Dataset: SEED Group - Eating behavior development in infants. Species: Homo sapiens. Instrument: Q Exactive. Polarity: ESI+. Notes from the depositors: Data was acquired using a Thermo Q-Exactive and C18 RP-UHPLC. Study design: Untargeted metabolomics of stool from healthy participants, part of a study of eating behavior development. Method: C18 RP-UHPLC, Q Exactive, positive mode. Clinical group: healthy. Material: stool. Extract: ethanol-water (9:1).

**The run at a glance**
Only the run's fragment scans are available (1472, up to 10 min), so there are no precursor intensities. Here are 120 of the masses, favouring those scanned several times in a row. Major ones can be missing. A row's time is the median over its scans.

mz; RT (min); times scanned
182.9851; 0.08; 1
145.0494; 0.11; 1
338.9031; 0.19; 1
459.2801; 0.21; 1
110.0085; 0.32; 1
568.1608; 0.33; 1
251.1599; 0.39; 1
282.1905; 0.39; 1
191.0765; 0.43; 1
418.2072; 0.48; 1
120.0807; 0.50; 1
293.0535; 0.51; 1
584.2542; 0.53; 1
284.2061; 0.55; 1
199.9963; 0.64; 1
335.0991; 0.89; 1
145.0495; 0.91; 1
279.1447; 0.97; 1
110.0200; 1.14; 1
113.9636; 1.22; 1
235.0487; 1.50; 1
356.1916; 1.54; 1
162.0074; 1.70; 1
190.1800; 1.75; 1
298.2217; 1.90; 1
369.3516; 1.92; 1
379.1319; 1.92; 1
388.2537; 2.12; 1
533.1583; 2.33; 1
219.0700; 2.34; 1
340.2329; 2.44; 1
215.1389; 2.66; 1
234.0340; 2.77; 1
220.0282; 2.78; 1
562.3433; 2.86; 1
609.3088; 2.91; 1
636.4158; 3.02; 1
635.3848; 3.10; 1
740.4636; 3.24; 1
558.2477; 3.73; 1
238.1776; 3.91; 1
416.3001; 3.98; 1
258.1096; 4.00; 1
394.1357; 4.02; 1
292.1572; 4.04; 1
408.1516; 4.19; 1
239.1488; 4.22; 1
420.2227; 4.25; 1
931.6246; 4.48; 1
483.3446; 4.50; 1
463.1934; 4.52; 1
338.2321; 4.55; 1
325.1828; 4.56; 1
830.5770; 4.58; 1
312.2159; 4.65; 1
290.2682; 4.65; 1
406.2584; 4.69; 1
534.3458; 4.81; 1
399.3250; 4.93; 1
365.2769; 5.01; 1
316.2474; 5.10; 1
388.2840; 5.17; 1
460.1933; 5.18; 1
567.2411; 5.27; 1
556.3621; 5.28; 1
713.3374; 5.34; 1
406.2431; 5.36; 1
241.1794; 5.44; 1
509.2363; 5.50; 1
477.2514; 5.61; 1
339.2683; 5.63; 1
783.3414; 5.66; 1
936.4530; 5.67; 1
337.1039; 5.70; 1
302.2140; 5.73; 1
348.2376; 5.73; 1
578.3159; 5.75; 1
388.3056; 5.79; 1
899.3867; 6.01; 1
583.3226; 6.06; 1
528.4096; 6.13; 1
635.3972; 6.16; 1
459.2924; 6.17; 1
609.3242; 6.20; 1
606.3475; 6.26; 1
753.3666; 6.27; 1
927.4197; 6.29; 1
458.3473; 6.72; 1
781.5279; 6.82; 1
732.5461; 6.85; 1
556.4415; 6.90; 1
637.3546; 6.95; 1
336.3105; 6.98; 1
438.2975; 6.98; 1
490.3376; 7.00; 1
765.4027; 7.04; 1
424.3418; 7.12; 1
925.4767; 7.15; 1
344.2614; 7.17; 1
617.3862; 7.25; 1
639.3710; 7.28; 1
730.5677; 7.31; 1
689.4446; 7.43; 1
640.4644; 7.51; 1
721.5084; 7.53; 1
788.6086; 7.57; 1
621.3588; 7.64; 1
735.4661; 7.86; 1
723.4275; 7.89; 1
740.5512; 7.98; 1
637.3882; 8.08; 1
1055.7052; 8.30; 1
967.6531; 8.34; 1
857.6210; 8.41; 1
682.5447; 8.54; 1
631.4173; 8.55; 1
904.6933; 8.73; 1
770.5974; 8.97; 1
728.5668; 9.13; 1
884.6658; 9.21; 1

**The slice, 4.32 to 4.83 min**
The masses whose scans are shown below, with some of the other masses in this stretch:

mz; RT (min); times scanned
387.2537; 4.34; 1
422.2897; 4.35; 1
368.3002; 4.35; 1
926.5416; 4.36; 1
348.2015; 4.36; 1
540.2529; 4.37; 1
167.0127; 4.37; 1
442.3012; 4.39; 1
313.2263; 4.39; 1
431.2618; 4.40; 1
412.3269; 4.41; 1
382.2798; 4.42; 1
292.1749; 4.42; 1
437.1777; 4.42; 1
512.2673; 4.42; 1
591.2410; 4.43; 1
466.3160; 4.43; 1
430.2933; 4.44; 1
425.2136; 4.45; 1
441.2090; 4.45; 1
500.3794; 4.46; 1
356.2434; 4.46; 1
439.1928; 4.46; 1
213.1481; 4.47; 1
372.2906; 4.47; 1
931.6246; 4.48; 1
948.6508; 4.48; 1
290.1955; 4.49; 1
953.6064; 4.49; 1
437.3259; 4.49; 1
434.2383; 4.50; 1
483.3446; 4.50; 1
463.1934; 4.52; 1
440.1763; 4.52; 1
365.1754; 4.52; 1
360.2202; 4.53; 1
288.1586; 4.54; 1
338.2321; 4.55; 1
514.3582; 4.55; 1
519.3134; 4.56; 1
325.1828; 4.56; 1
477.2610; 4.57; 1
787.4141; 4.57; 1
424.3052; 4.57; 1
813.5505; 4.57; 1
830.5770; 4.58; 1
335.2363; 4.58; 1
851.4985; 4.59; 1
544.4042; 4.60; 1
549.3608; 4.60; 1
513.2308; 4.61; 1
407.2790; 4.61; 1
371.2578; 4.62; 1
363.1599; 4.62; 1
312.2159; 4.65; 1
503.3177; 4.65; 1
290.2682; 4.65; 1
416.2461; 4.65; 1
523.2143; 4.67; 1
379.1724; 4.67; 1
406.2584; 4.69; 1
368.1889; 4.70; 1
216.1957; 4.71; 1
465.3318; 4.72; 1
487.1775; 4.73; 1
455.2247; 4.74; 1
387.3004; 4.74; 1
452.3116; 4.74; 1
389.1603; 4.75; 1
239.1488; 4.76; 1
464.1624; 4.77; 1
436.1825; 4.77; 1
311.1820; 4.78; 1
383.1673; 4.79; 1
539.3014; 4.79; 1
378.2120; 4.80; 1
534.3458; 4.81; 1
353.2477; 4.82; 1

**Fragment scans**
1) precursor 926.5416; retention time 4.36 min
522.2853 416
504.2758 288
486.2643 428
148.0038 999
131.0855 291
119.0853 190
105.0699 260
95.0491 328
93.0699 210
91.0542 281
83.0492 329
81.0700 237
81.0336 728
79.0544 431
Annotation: Low-mass fragments fit 131.0855 C10H11+, 119.0853 C9H11+, 105.0699 C8H9+, 95.0491 C6H7O+, 93.0699 C7H9+, 91.0542 C7H7+, 83.0492 C5H7O+, 81.0700 C6H9+, 81.0336 C5H5O+, 79.0544 C6H7+. Possible markers: 91.0542 (benzyl or tropylium).

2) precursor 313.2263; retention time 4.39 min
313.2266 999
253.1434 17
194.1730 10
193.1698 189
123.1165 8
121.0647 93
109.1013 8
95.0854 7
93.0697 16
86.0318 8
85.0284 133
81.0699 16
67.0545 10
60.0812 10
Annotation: Low-mass fragments fit 121.0647 C8H9O+, 93.0697 C7H9+, 85.0284 C4H5O2+, 81.0699 C6H9+, 67.0545 C5H7+, 60.0812 C3H10N+. Possible markers: 85.0284 (the acylcarnitine marker).

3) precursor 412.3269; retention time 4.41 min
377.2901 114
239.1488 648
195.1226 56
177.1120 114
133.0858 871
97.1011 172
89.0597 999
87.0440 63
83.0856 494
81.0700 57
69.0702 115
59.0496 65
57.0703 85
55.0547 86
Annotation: Ion C20H46NO7+, likely [M+NH4]+ of C20H42O7; structure open. Confidence 0.98.
Structure candidates for C20H42O7 [M+NH4]+, most likely first: OCCCCCCCCCCOCCOCCOCCOCCOCCO (in silico): 0.09; CCCCCCCCC(O)COCCOCCOCCOCCOCCO: 0.07; other: 0.84
Peaks: 55.0547 C4H7+; 57.0703 C4H9+; 59.0496 C3H7O+; 69.0702 C5H9+; 81.0700 C6H9+; 83.0856 C6H11+; 87.0440 C4H7O2+; 89.0597 C4H9O2+; 97.1011 C7H13+; 177.1120 C8H17O4+; 195.1226 C8H19O5+; 239.1488 C10H23O6+; 377.2901 C20H41O6+ (loss of H2O + NH3)

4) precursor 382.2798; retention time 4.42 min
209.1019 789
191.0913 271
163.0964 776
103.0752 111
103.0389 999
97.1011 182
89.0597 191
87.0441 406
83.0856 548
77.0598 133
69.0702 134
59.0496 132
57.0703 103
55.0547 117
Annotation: Ion C18H40NO7+, likely [M+NH4]+ of C18H36O7; structure open. Confidence 0.97.
Peaks: 55.0547 C4H7+; 57.0703 C4H9+; 59.0496 C3H7O+; 69.0702 C5H9+; 77.0598 C3H9O2+; 83.0856 C6H11+; 87.0441 C4H7O2+; 89.0597 C4H9O2+; 97.1011 C7H13+; 103.0389 C4H7O3+; 103.0752 C5H11O2+; 163.0964 C7H15O4+; 191.0913 C8H15O5+; 209.1019 C8H17O6+

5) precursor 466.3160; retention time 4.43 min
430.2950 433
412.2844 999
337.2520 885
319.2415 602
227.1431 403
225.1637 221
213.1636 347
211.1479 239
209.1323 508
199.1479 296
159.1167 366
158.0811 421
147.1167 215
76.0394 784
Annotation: [M+H]+, C26H43NO6, CC(CCC(O)=NCC(=O)O)C1CCC2C3C(O)CC4CC(O)CCC4(C)C3CC(O)C12C, glycocholic acid [level 2].
Peaks: 76.0394 C2H6NO2+; 147.1167 C11H15+; 158.0811 C7H12NO3+ (*C(C)CCC(O)=NCC(=O)O); 159.1167 C12H15+; 199.1479 C15H19+; 209.1323 C16H17+; 211.1479 C16H19+; 213.1636 C16H21+; 225.1637 C17H21+; 227.1431 C16H19O+; 319.2415 C24H31+; 337.2520 C24H33O+; 412.2844 C26H38NO3+ (loss of 3 H2O); 430.2950 C26H40NO4+ (loss of 2 H2O)

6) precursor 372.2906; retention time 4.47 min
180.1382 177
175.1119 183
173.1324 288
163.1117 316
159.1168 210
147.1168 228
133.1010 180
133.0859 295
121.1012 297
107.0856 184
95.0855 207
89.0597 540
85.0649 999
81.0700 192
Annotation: [M+H-2H2O]+ of C24H41NO4; a weak lead is CC(CCC(N)=O)C1CCC2C3C(O)CC4CC(O)CCC4(C)C3CC(O)C12C or something close to it. A better scan would help confirm this. Confidence 0.50.
Structure candidates for C24H41NO4 [M+H-2H2O]+, most likely first: CC(CCC(N)=O)C1CCC2C3C(O)CC4CC(O)CCC4(C)C3CC(O)C12C: 0.31; other: 0.69
Peaks: 81.0700 C6H9+; 85.0649 C5H9O+; 95.0855 C7H11+; 107.0856 C8H11+; 121.1012 C9H13+; 147.1168 C11H15+; 159.1168 C12H15+; 163.1117 C11H15O+; 173.1324 C13H17+; 175.1119 C12H15O+; 180.1382 C11H18NO+

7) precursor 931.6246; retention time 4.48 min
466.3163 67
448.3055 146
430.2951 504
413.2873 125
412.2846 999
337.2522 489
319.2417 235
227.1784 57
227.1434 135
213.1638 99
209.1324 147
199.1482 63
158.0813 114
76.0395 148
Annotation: Elutes with scan 5, and the two masses fit one molecule, C26H43NO6, as [M+H]+ there and [2M+H]+ here. The ion is then C52H87N2O12+.
Peaks: 76.0395 C2H6NO2+; 158.0813 C7H12NO3+; 199.1482 C15H19+; 209.1324 C16H17+; 213.1638 C16H21+; 227.1434 C16H19O+; 227.1784 C17H23+; 319.2417 C24H31+; 337.2522 C24H33O+; 412.2846 C26H38NO3+; 430.2951 C26H40NO4+; 448.3055 C26H42NO5+; 466.3163 C26H44NO6+

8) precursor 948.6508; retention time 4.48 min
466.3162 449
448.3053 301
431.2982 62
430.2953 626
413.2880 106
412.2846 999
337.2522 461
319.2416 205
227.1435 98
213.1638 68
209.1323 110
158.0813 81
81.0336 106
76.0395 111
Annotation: Elutes with scan 5, and together they fit one molecule, C26H43NO6, as [M+H]+ there and [2M+NH4]+ here. Likely glycocholic acid, CC(CCC(=O)NCC(=O)O)C1CCC2C3C(O)CC4CC(O)CCC4(C)C3CC(O)C12C or a close isomer (C26H43NO6, [2M+NH4]+). Confidence 0.85. Class: Steroids and steroid derivatives. This ion alone may not settle the call.
Peaks: 76.0395 C2H6NO2+; 81.0336 C5H5O+; 158.0813 C7H12NO3+; 209.1323 C16H17+; 213.1638 C16H21+; 227.1435 C16H19O+; 319.2416 C24H31+; 337.2522 C24H33O+; 412.2846 C26H38NO3+; 430.2953 C26H40NO4+; 448.3053 C26H42NO5+; 466.3162 C26H44NO6+

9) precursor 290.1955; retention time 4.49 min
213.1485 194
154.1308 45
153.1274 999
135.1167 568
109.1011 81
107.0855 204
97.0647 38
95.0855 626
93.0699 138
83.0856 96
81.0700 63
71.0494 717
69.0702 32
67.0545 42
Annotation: Ion C14H28NO5+, likely [M+NH4]+ of C14H24O5; structure open. Confidence 0.83.
Peaks: 67.0545 C5H7+; 71.0494 C4H7O+; 81.0700 C6H9+; 83.0856 C6H11+; 93.0699 C7H9+; 95.0855 C7H11+; 107.0855 C8H11+; 109.1011 C8H13+; 135.1167 C10H15+; 153.1274 C10H17O+; 213.1485 C12H21O3+ (loss of C2H7NO2)

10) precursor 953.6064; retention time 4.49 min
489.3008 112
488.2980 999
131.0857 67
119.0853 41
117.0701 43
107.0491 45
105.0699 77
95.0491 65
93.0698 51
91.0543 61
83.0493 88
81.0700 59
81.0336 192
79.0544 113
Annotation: Appears at about the same time as scan 5, and the two masses fit one molecule, C26H43NO6, as [M+H]+ there and [2M+Na]+ here. Going by this scan only: Low-mass fragments fit 131.0857 C10H11+, 105.0699 C8H9+, 95.0491 C6H7O+, 93.0698 C7H9+, 91.0543 C7H7+, 83.0493 C5H7O+, 81.0700 C6H9+, 81.0336 C5H5O+, 79.0544 C6H7+.

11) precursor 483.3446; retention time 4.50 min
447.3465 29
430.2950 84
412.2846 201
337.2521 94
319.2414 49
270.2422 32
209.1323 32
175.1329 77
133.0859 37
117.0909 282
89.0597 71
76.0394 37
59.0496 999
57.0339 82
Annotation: Likely glycocholic acid, CC(CCC(=O)NCC(=O)O)C1CCC2C3C(O)CC4CC(O)CCC4(C)C3CC(O)C12C or a close isomer (C26H43NO6, [M+NH4]+). Confidence 0.75.
Structure candidates for C26H43NO6 [M+NH4]+, most likely first: glycocholic acid, CC(CCC(=O)NCC(=O)O)C1CCC2C3C(O)CC4CC(O)CCC4(C)C3CC(O)C12C: 0.08; CC(CCC(=O)NCC(=O)O)C1CCC2C3(O)CCC4CC(O)CCC4(C)C3CC(O)C12C: 0.05; other: 0.87
Peaks: 57.0339 C3H5O+; 59.0496 C3H7O+; 117.0909 C6H13O2+; 175.1329 C9H19O3+; 319.2414 C24H31+; 337.2521 C24H33O+; 412.2846 C26H38NO3+; 430.2950 C26H40NO4+ (loss of 2 H2O + NH3)

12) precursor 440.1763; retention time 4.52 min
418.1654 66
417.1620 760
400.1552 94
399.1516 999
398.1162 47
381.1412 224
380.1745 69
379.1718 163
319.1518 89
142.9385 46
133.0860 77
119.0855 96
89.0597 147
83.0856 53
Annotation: Low-mass fragments fit 119.0855 C9H11+, 89.0597 C4H9O2+, 83.0856 C6H11+.

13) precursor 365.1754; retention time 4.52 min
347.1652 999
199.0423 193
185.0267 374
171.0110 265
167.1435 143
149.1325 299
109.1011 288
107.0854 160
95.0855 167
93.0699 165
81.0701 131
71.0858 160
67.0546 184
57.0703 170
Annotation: Ion C18H30NaO4S+, likely [M+Na]+ of C18H30O4S; structure open. This ion alone may not settle the call. Confidence 0.72.
Peaks: 57.0703 C4H9+; 67.0546 C5H7+; 71.0858 C5H11+; 81.0701 C6H9+; 93.0699 C7H9+; 95.0855 C7H11+; 107.0854 C8H11+; 109.1011 C8H13+; 149.1325 C11H17+; 167.1435 C11H19O+; 171.0110 C7H7O3S+; 185.0267 C8H9O3S+; 199.0423 C9H11O3S+; 347.1652 C18H28NaO3S+ (loss of H2O)

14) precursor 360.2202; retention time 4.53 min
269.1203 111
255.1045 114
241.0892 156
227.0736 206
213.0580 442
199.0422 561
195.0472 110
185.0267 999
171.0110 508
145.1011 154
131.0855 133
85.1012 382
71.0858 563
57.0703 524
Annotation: Appears at about the same time as scan 13, and the two masses fit one molecule, C18H30O4S, as [M+Na]+ there and [M+NH4]+ here. So this ion is probably C18H34NO4S+.
Peaks: 57.0703 C4H9+; 71.0858 C5H11+; 85.1012 C6H13+; 131.0855 C10H11+; 145.1011 C11H13+; 171.0110 C7H7O3S+; 185.0267 C8H9O3S+; 195.0472 C10H11O2S+

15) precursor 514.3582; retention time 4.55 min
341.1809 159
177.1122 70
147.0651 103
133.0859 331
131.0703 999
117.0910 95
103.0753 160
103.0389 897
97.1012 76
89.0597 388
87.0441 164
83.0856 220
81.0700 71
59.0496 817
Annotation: Ion C24H52NO10+, likely [M+NH4]+ of C24H48O10; structure open. Confidence 0.88.
Structure candidates for C24H48O10 [M+NH4]+, most likely first: CC(O)COC(C)COC(C)COC(C)C(=O)OC(C)COC(C)COC(C)COC(C)CO: 0.06; CC(O)COC(C)COC(C)COC(C)COC(C)COC(C)COC(C)COC(C)C(=O)O (in silico): 0.05; CC(O)COC(C)COC(C)COC(C)COC(C)COC(C)COC(C)COCCC(=O)O: 0.04; other: 0.85
Peaks: 59.0496 C3H7O+; 81.0700 C6H9+; 83.0856 C6H11+; 87.0441 C4H7O2+; 89.0597 C4H9O2+; 97.1012 C7H13+; 103.0389 C4H7O3+; 103.0753 C5H11O2+; 117.0910 C6H13O2+; 131.0703 C6H11O3+; 147.0651 C6H11O4+; 177.1122 C8H17O4+; 341.1809 C14H29O9+

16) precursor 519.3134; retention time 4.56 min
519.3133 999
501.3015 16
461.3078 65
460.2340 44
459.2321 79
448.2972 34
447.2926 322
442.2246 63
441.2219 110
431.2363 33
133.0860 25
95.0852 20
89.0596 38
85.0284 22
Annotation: Appears at about the same time as scan 15, and together they fit one molecule, C24H48O10, as [M+NH4]+ there and [M+Na]+ here. The ion is then C24H48NaO10+.
Structure candidates for C24H48O10 [M+Na]+, most likely first: CCCCCCCOCCOCCOCCOCCOCCOCCOCCOCCC(=O)O: 0.22; CCCCCCCCCCCC(=O)OCC(O)COCC(O)COCC(O)COCC(O)CO: 0.04; CCCCCCC(OCC(O)CO)C(O)C(O)C(CCCCCCCC(=O)O)OCC(O)CO: 0.03; other: 0.71
Peaks: 85.0284 C4H5O2+; 89.0596 C4H9O2+; 95.0852 C7H11+; 447.2926 C21H44NaO8+ (loss of C3H4O2); 461.3078 C22H46NaO8+ (loss of C2H2O2); 501.3015 C24H46NaO9+ (loss of H2O); 519.3133 C24H48NaO10+ precursor

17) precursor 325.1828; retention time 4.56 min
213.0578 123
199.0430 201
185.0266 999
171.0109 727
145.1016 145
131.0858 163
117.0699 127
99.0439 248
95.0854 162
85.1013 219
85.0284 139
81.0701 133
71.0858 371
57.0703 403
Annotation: Elutes with scan 13, and the two masses fit one molecule, C18H30O4S, as [M+Na]+ there and [M+H-H2O]+ here. Going by this scan only: Low-mass fragments fit 145.1016 C11H13+, 131.0858 C10H11+, 117.0699 C9H9+, 99.0439 C5H7O2+, 95.0854 C7H11+, 85.1013 C6H13+, 85.0284 C4H5O2+, 81.0701 C6H9+, 71.0858 C5H11+, 57.0703 C4H9+.

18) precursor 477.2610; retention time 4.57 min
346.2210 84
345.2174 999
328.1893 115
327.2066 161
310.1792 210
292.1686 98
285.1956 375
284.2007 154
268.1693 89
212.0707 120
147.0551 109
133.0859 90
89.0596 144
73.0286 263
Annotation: Ion C25H37N2O7+, likely [M+H]+ of C25H36N2O7; structure open. Confidence 0.85.
Peaks: 73.0286 C3H5O2+; 147.0551 C8H7N2O+; 212.0707 C13H10NO2+; 268.1693 C18H22NO+; 284.2007 C19H26NO+; 285.1956 C18H25N2O+; 310.1792 C20H24NO2+; 327.2066 C20H27N2O2+; 328.1893 C20H26NO3+; 345.2174 C20H29N2O3+

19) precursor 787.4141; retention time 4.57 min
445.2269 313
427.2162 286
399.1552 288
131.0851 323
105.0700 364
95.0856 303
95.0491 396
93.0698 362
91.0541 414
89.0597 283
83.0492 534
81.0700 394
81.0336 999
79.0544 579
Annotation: Low-mass fragments fit 131.0851 C10H11+, 105.0700 C8H9+, 95.0856 C7H11+, 95.0491 C6H7O+, 93.0698 C7H9+, 91.0541 C7H7+, 89.0597 C4H9O2+, 83.0492 C5H7O+, 81.0700 C6H9+, 81.0336 C5H5O+, 79.0544 C6H7+. Possible markers: 91.0541 (benzyl or tropylium), 89.0597 (polyethylene glycol unit).

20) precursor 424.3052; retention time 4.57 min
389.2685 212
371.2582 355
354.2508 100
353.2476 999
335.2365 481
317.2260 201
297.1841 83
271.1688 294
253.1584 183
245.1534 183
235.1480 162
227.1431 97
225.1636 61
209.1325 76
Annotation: Tentatively 7-Ketodeoxycholic acid, CC(CCC(=O)O)C1CCC2C3C(=O)CC4CC(O)CCC4(C)C3CC(O)C12C (C24H38O5, [M+NH4]+). Confidence 0.67. Class: Steroids and steroid derivatives.
Structure candidates for C24H38O5 [M+NH4]+, most likely first: 7-Ketodeoxycholic acid, CC(CCC(=O)O)C1CCC2C3C(=O)CC4CC(O)CCC4(C)C3CC(O)C12C: 0.67; other: 0.33
Peaks: 209.1325 C16H17+; 225.1636 C17H21+; 227.1431 C16H19O+; 335.2365 C24H31O+; 353.2476 C24H33O2+; 371.2582 C24H35O3+ (loss of 2 H2O + NH3); 389.2685 C24H37O4+ (loss of H2O + NH3)

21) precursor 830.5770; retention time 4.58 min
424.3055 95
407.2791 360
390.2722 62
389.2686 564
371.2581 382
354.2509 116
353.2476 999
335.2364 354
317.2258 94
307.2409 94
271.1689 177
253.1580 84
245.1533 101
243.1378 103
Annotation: Elutes with scan 20, and together they fit one molecule, C24H38O5, as [M+NH4]+ there and [2M+NH4]+ here. That would make the ion C48H80NO10+.
Peaks: 243.1378 C16H19O2+; 245.1533 C16H21O2+; 253.1580 C18H21O+; 271.1689 C18H23O2+; 307.2409 C23H31+; 317.2258 C24H29+; 335.2364 C24H31O+; 353.2476 C24H33O2+; 371.2581 C24H35O3+; 389.2686 C24H37O4+; 407.2791 C24H39O5+; 424.3055 C24H42NO5+

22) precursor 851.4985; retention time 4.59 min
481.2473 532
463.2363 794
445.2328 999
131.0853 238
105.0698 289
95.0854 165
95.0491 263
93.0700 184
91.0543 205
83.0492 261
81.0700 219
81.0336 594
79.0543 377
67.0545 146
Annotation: Low-mass fragments fit 131.0853 C10H11+, 105.0698 C8H9+, 95.0854 C7H11+, 95.0491 C6H7O+, 93.0700 C7H9+, 91.0543 C7H7+, 83.0492 C5H7O+, 81.0700 C6H9+, 81.0336 C5H5O+, 79.0543 C6H7+, 67.0545 C5H7+. Possible markers: 91.0543 (benzyl or tropylium).

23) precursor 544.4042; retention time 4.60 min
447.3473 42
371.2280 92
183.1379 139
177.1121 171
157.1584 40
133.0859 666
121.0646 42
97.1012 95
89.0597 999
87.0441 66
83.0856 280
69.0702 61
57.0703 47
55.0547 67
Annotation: Ion C26H58NO10+, likely [M+NH4]+ of C26H54O10; structure open. Confidence 0.97.
Structure candidates for C26H54O10 [M+NH4]+, most likely first: CCCCCCCCC(O)COCCOCCOCCOCCOCCOCCOCCOCCO: 0.34; OCCCCCCCCCCOCCOCCOCCOCCOCCOCCOCCOCCO (in silico): 0.05; other: 0.61
Peaks: 55.0547 C4H7+; 57.0703 C4H9+; 69.0702 C5H9+; 83.0856 C6H11+; 87.0441 C4H7O2+; 89.0597 C4H9O2+; 97.1012 C7H13+; 121.0646 C8H9O+; 157.1584 C10H21O+; 177.1121 C8H17O4+; 183.1379 C11H19O2+; 371.2280 C16H35O9+

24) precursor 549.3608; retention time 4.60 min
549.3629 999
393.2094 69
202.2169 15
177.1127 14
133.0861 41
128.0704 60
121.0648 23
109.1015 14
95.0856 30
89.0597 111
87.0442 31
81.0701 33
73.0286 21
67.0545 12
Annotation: Appears at about the same time as scan 23, and together they fit one molecule, C26H54O10, as [M+NH4]+ there and [M+Na]+ here. Without that clue: Low-mass fragments fit 128.0704 C6H10NO2+, 121.0648 C8H9O+, 109.1015 C8H13+, 95.0856 C7H11+, 89.0597 C4H9O2+, 87.0442 C4H7O2+, 81.0701 C6H9+, 73.0286 C3H5O2+, 67.0545 C5H7+. Possible markers: 89.0597 (polyethylene glycol unit).

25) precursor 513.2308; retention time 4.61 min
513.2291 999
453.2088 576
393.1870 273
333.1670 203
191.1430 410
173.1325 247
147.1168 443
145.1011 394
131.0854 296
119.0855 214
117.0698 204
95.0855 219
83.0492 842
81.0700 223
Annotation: Ion C23H38NaO11+, likely [M+Na]+ of C23H38O11; structure open. A better scan would help confirm this. Confidence 0.74.
Peaks: 81.0700 C6H9+; 83.0492 C5H7O+; 95.0855 C7H11+; 117.0698 C9H9+; 119.0855 C9H11+; 131.0854 C10H11+; 145.1011 C11H13+; 147.1168 C11H15+; 173.1325 C13H17+; 191.1430 C13H19O+; 333.1670 C17H26NaO5+; 393.1870 C19H30NaO7+; 453.2088 C21H34NaO9+ (loss of C2H4O2); 513.2291 C23H38NaO11+ precursor

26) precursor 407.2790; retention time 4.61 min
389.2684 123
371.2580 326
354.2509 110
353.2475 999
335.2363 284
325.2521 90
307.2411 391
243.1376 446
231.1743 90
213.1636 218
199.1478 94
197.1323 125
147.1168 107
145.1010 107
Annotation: Elutes with scan 20, and the two masses fit one molecule, C24H38O5, as [M+NH4]+ there and [M+H]+ here. Going by this scan only: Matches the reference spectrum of 3-alpha-7-beta-12-keto. Formula C24H38O5, ion [M+H]+, structure CC(CCC(=O)O)C1CCC2C3C(O)CC4CC(O)CCC4(C)C3CC(=O)C12C.
Peaks: 145.1010 C11H13+; 147.1168 C11H15+; 197.1323 C15H17+; 199.1478 C15H19+; 213.1636 C16H21+; 231.1743 C16H23O+; 307.2411 C23H31+; 325.2521 C23H33O+; 335.2363 C24H31O+; 353.2475 C24H33O2+ (loss of 3 H2O); 371.2580 C24H35O3+ (loss of 2 H2O); 389.2684 C24H37O4+ (loss of H2O)

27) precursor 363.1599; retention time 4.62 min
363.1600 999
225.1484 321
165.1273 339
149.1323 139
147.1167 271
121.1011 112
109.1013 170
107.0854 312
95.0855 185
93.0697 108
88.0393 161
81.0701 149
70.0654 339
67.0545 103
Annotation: Low-mass fragments fit 165.1273 C11H17O+, 149.1323 C11H17+, 147.1167 C11H15+, 121.1011 C9H13+, 109.1013 C8H13+, 107.0854 C8H11+, 95.0855 C7H11+, 93.0697 C7H9+, 88.0393 C3H6NO2+, 81.0701 C6H9+, 70.0654 C4H8N+, 67.0545 C5H7+. Possible markers: 70.0654 (proline immonium).

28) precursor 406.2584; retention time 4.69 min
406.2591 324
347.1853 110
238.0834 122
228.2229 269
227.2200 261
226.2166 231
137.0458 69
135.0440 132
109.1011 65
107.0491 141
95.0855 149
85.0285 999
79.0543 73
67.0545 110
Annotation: Ion C23H36NO5+, likely [M+H]+ of C23H35NO5; structure open. Confidence 0.76. Class: Fatty Acyls.
Peaks: 67.0545 C5H7+; 79.0543 C6H7+; 85.0285 C4H5O2+; 95.0855 C7H11+; 107.0491 C7H7O+; 109.1011 C8H13+; 135.0440 C8H7O2+; 226.2166 C14H28NO+; 238.0834 C12H14O5+•; 347.1853 C20H27O5+ (loss of C3H9N); 406.2591 C23H36NO5+ precursor

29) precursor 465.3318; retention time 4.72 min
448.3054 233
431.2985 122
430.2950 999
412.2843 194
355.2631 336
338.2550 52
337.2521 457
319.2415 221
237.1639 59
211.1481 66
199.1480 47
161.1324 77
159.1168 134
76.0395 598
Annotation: Ion C26H45N2O5+, likely [M+NH4]+ of C26H41NO5; structure open. Confidence 0.99.
Structure candidates for C26H41NO5 [M+NH4]+, most likely first: 7-oxo-glycolithocholate, CC(CCC(=O)NCC(=O)O)C1CCC2C3C(=O)CC4CC(O)CCC4(C)C3CCC12C: 0.47; other: 0.53
Peaks: 76.0395 C2H6NO2+; 159.1168 C12H15+; 161.1324 C12H17+; 199.1480 C15H19+; 211.1481 C16H19+; 237.1639 C18H21+; 319.2415 C24H31+; 337.2521 C24H33O+; 355.2631 C24H35O2+; 412.2843 C26H38NO3+ (loss of 2 H2O + NH3); 430.2950 C26H40NO4+ (loss of H2O + NH3); 448.3054 C26H42NO5+ (loss of NH3)

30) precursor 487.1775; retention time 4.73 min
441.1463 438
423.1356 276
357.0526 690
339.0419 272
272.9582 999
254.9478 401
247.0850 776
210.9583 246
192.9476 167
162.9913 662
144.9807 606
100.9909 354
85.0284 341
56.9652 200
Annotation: Low-mass fragments fit 85.0284 C4H5O2+.

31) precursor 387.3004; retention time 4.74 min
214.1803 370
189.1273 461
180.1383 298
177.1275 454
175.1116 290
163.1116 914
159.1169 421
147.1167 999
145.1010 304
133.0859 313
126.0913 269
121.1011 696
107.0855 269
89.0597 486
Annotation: Low-mass fragments fit 163.1116 C11H15O+, 159.1169 C12H15+, 147.1167 C11H15+, 145.1010 C11H13+, 126.0913 C7H12NO+, 121.1011 C9H13+, 107.0855 C8H11+, 89.0597 C4H9O2+. Possible markers: 89.0597 (polyethylene glycol unit).

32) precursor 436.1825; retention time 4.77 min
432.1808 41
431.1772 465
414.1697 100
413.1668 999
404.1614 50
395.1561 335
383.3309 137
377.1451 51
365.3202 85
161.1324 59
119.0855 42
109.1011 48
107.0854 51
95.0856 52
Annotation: Low-mass fragments fit 161.1324 C12H17+, 107.0854 C8H11+, 95.0856 C7H11+.

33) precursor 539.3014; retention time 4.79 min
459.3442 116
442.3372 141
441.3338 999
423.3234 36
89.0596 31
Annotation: Ion C27H48NaO7S+, likely [M+Na]+ of C27H48O7S; structure open. Confidence 0.99.
Peaks: 441.3338 C27H46NaO3+ (loss of H2O4S); 459.3442 C27H48NaO4+ (loss of SO3)

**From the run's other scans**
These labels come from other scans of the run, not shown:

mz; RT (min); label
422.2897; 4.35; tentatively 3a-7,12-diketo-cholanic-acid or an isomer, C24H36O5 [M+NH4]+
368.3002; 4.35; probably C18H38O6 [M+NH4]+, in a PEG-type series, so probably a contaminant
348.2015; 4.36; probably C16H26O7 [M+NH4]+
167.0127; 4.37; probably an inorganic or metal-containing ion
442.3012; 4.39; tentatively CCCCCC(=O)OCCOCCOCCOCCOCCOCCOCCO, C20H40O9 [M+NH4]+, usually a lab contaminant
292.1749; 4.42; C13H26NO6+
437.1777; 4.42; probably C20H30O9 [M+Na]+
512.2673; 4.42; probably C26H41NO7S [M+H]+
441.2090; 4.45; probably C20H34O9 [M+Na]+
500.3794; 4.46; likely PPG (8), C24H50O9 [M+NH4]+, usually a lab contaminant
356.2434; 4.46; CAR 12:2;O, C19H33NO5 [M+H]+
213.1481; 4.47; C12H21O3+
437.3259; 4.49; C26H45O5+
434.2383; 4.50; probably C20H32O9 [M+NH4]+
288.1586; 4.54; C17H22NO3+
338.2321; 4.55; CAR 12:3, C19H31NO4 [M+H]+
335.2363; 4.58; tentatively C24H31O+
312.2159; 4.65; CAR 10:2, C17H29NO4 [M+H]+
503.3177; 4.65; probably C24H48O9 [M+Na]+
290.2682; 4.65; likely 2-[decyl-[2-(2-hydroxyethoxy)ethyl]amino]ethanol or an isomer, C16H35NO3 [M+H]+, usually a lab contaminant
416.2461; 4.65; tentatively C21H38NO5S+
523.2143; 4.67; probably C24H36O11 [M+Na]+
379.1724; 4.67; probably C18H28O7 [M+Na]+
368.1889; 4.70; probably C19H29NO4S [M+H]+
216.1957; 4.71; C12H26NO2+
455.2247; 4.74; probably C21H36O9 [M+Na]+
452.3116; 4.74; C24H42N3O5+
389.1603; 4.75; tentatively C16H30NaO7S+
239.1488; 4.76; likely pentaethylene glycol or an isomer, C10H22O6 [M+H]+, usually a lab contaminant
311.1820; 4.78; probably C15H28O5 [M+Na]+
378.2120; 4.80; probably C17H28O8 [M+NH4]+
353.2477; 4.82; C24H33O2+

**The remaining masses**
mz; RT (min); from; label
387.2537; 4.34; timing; probably [M+H-H2O]+ of the molecule that gives 422.2897 (tentatively 3a-7,12-diketo-cholanic-acid or an isomer)
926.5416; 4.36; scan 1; unlabelled
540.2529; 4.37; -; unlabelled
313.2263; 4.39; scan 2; unlabelled
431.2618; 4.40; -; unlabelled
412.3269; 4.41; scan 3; probably C20H42O7 [M+NH4]+, in a PEG-type series, so probably a contaminant
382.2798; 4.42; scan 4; probably C18H36O7 [M+NH4]+
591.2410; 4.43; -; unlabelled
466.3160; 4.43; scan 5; putatively glycocholic acid, C26H43NO6 [M+H]+
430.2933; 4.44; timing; probably [M+H-2H2O]+ of the molecule that gives 466.3160 (putatively glycocholic acid)
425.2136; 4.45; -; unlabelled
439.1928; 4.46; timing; probably [M+Na]+ of the molecule that gives 434.2383 (C20H32O9)
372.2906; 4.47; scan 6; tentatively CC(CCC(N)=O)C1CCC2C3C(O)CC4CC(O)CCC4(C)C3CC(O)C12C or an isomer, C24H41NO4 [M+H-2H2O]+
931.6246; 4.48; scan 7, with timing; probably [2M+H]+ of the molecule that gives 466.3160 (putatively glycocholic acid)
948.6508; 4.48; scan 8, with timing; probably [2M+NH4]+ of the molecule that gives 466.3160 (putatively glycocholic acid)
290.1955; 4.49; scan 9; probably C14H24O5 [M+NH4]+
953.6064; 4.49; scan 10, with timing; probably [2M+Na]+ of the molecule that gives 466.3160 (putatively glycocholic acid)
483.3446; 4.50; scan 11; likely glycocholic acid or an isomer, C26H43NO6 [M+NH4]+
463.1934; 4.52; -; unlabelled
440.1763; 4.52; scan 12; unlabelled
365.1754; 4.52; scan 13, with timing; probably [M+Na]+ of the molecule that gives 360.2202 (C18H30O4S)
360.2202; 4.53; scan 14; probably C18H30O4S [M+NH4]+
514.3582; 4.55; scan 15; probably C24H48O10 [M+NH4]+
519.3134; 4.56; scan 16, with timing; probably [M+Na]+ of the molecule that gives 514.3582 (C24H48O10)
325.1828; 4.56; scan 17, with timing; probably [M+H-H2O]+ of the molecule that gives 360.2202 (C18H30O4S)
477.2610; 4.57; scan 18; probably C25H36N2O7 [M+H]+
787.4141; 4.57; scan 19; unlabelled
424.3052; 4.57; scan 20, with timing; tentatively 7-Ketodeoxycholic acid, C24H38O5 [M+NH4]+, though it may just be [M+NH4]+ of the molecule that gives 407.2790 (putatively 3-alpha-7-beta-12-keto)
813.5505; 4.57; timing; probably [2M+H]+ of the molecule that gives 407.2790 (putatively 3-alpha-7-beta-12-keto)
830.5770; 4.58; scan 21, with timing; probably [2M+NH4]+ of the molecule that gives 407.2790 (putatively 3-alpha-7-beta-12-keto)
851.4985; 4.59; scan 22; unlabelled
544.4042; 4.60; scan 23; probably C26H54O10 [M+NH4]+, in a PEG-type series, so probably a contaminant
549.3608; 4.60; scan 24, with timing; probably [M+Na]+ of the molecule that gives 544.4042 (C26H54O10), in a PEG-type series, so probably a contaminant
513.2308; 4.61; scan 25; probably C23H38O11 [M+Na]+
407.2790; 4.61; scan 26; putatively 3-alpha-7-beta-12-keto, C24H38O5 [M+H]+
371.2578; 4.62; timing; probably [M+H-2H2O]+ of the molecule that gives 407.2790 (putatively 3-alpha-7-beta-12-keto)
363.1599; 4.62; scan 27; unlabelled
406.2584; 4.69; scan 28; probably C23H35NO5 [M+H]+
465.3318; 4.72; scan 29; probably C26H41NO5 [M+NH4]+
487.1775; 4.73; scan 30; unlabelled
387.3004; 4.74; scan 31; unlabelled
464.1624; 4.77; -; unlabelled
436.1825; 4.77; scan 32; unlabelled
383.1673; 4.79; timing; probably [M+Na]+ of the molecule that gives 378.2120 (C17H28O8)
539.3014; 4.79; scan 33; probably C27H48O7S [M+Na]+
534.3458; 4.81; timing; probably [M+NH4]+ of the molecule that gives 539.3014 (C27H48O7S)

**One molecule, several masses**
- At 4.35 min, 2 masses probably come from one molecule, tentatively 3a-7,12-diketo-cholanic-acid or an isomer (C24H36O5): 422.2897 [M+NH4]+ and 387.2537 [M+H-H2O]+.
- At 4.43 min, 5 masses probably come from one molecule, putatively glycocholic acid (C26H43NO6): 466.3160 [M+H]+, 430.2933 [M+H-2H2O]+, 931.6246 [2M+H]+, 953.6064 [2M+Na]+ and 948.6508 [2M+NH4]+.
- At 4.50 min, 2 masses probably come from one molecule, C20H32O9: 434.2383 [M+NH4]+ and 439.1928 [M+Na]+.
- At 4.53 min, 3 masses probably come from one molecule, C18H30O4S: 360.2202 [M+NH4]+, 365.1754 [M+Na]+ and 325.1828 [M+H-H2O]+.
- At 4.55 min, 2 masses probably come from one molecule, C24H48O10: 514.3582 [M+NH4]+ and 519.3134 [M+Na]+.
- At 4.60 min, 2 masses probably come from one molecule, C26H54O10, in a PEG-type series, so probably a contaminant: 544.4042 [M+NH4]+ and 549.3608 [M+Na]+.
- At 4.61 min, 4 masses probably come from one molecule, putatively 3-alpha-7-beta-12-keto (C24H38O5): 407.2790 [M+H]+, 371.2578 [M+H-2H2O]+, 813.5505 [2M+H]+ and 830.5770 [2M+NH4]+.
- At 4.79 min, 2 masses probably come from one molecule, C27H48O7S: 539.3014 [M+Na]+ and 534.3458 [M+NH4]+.
- At 4.80 min, 2 masses probably come from one molecule, C17H28O8: 378.2120 [M+NH4]+ and 383.1673 [M+Na]+.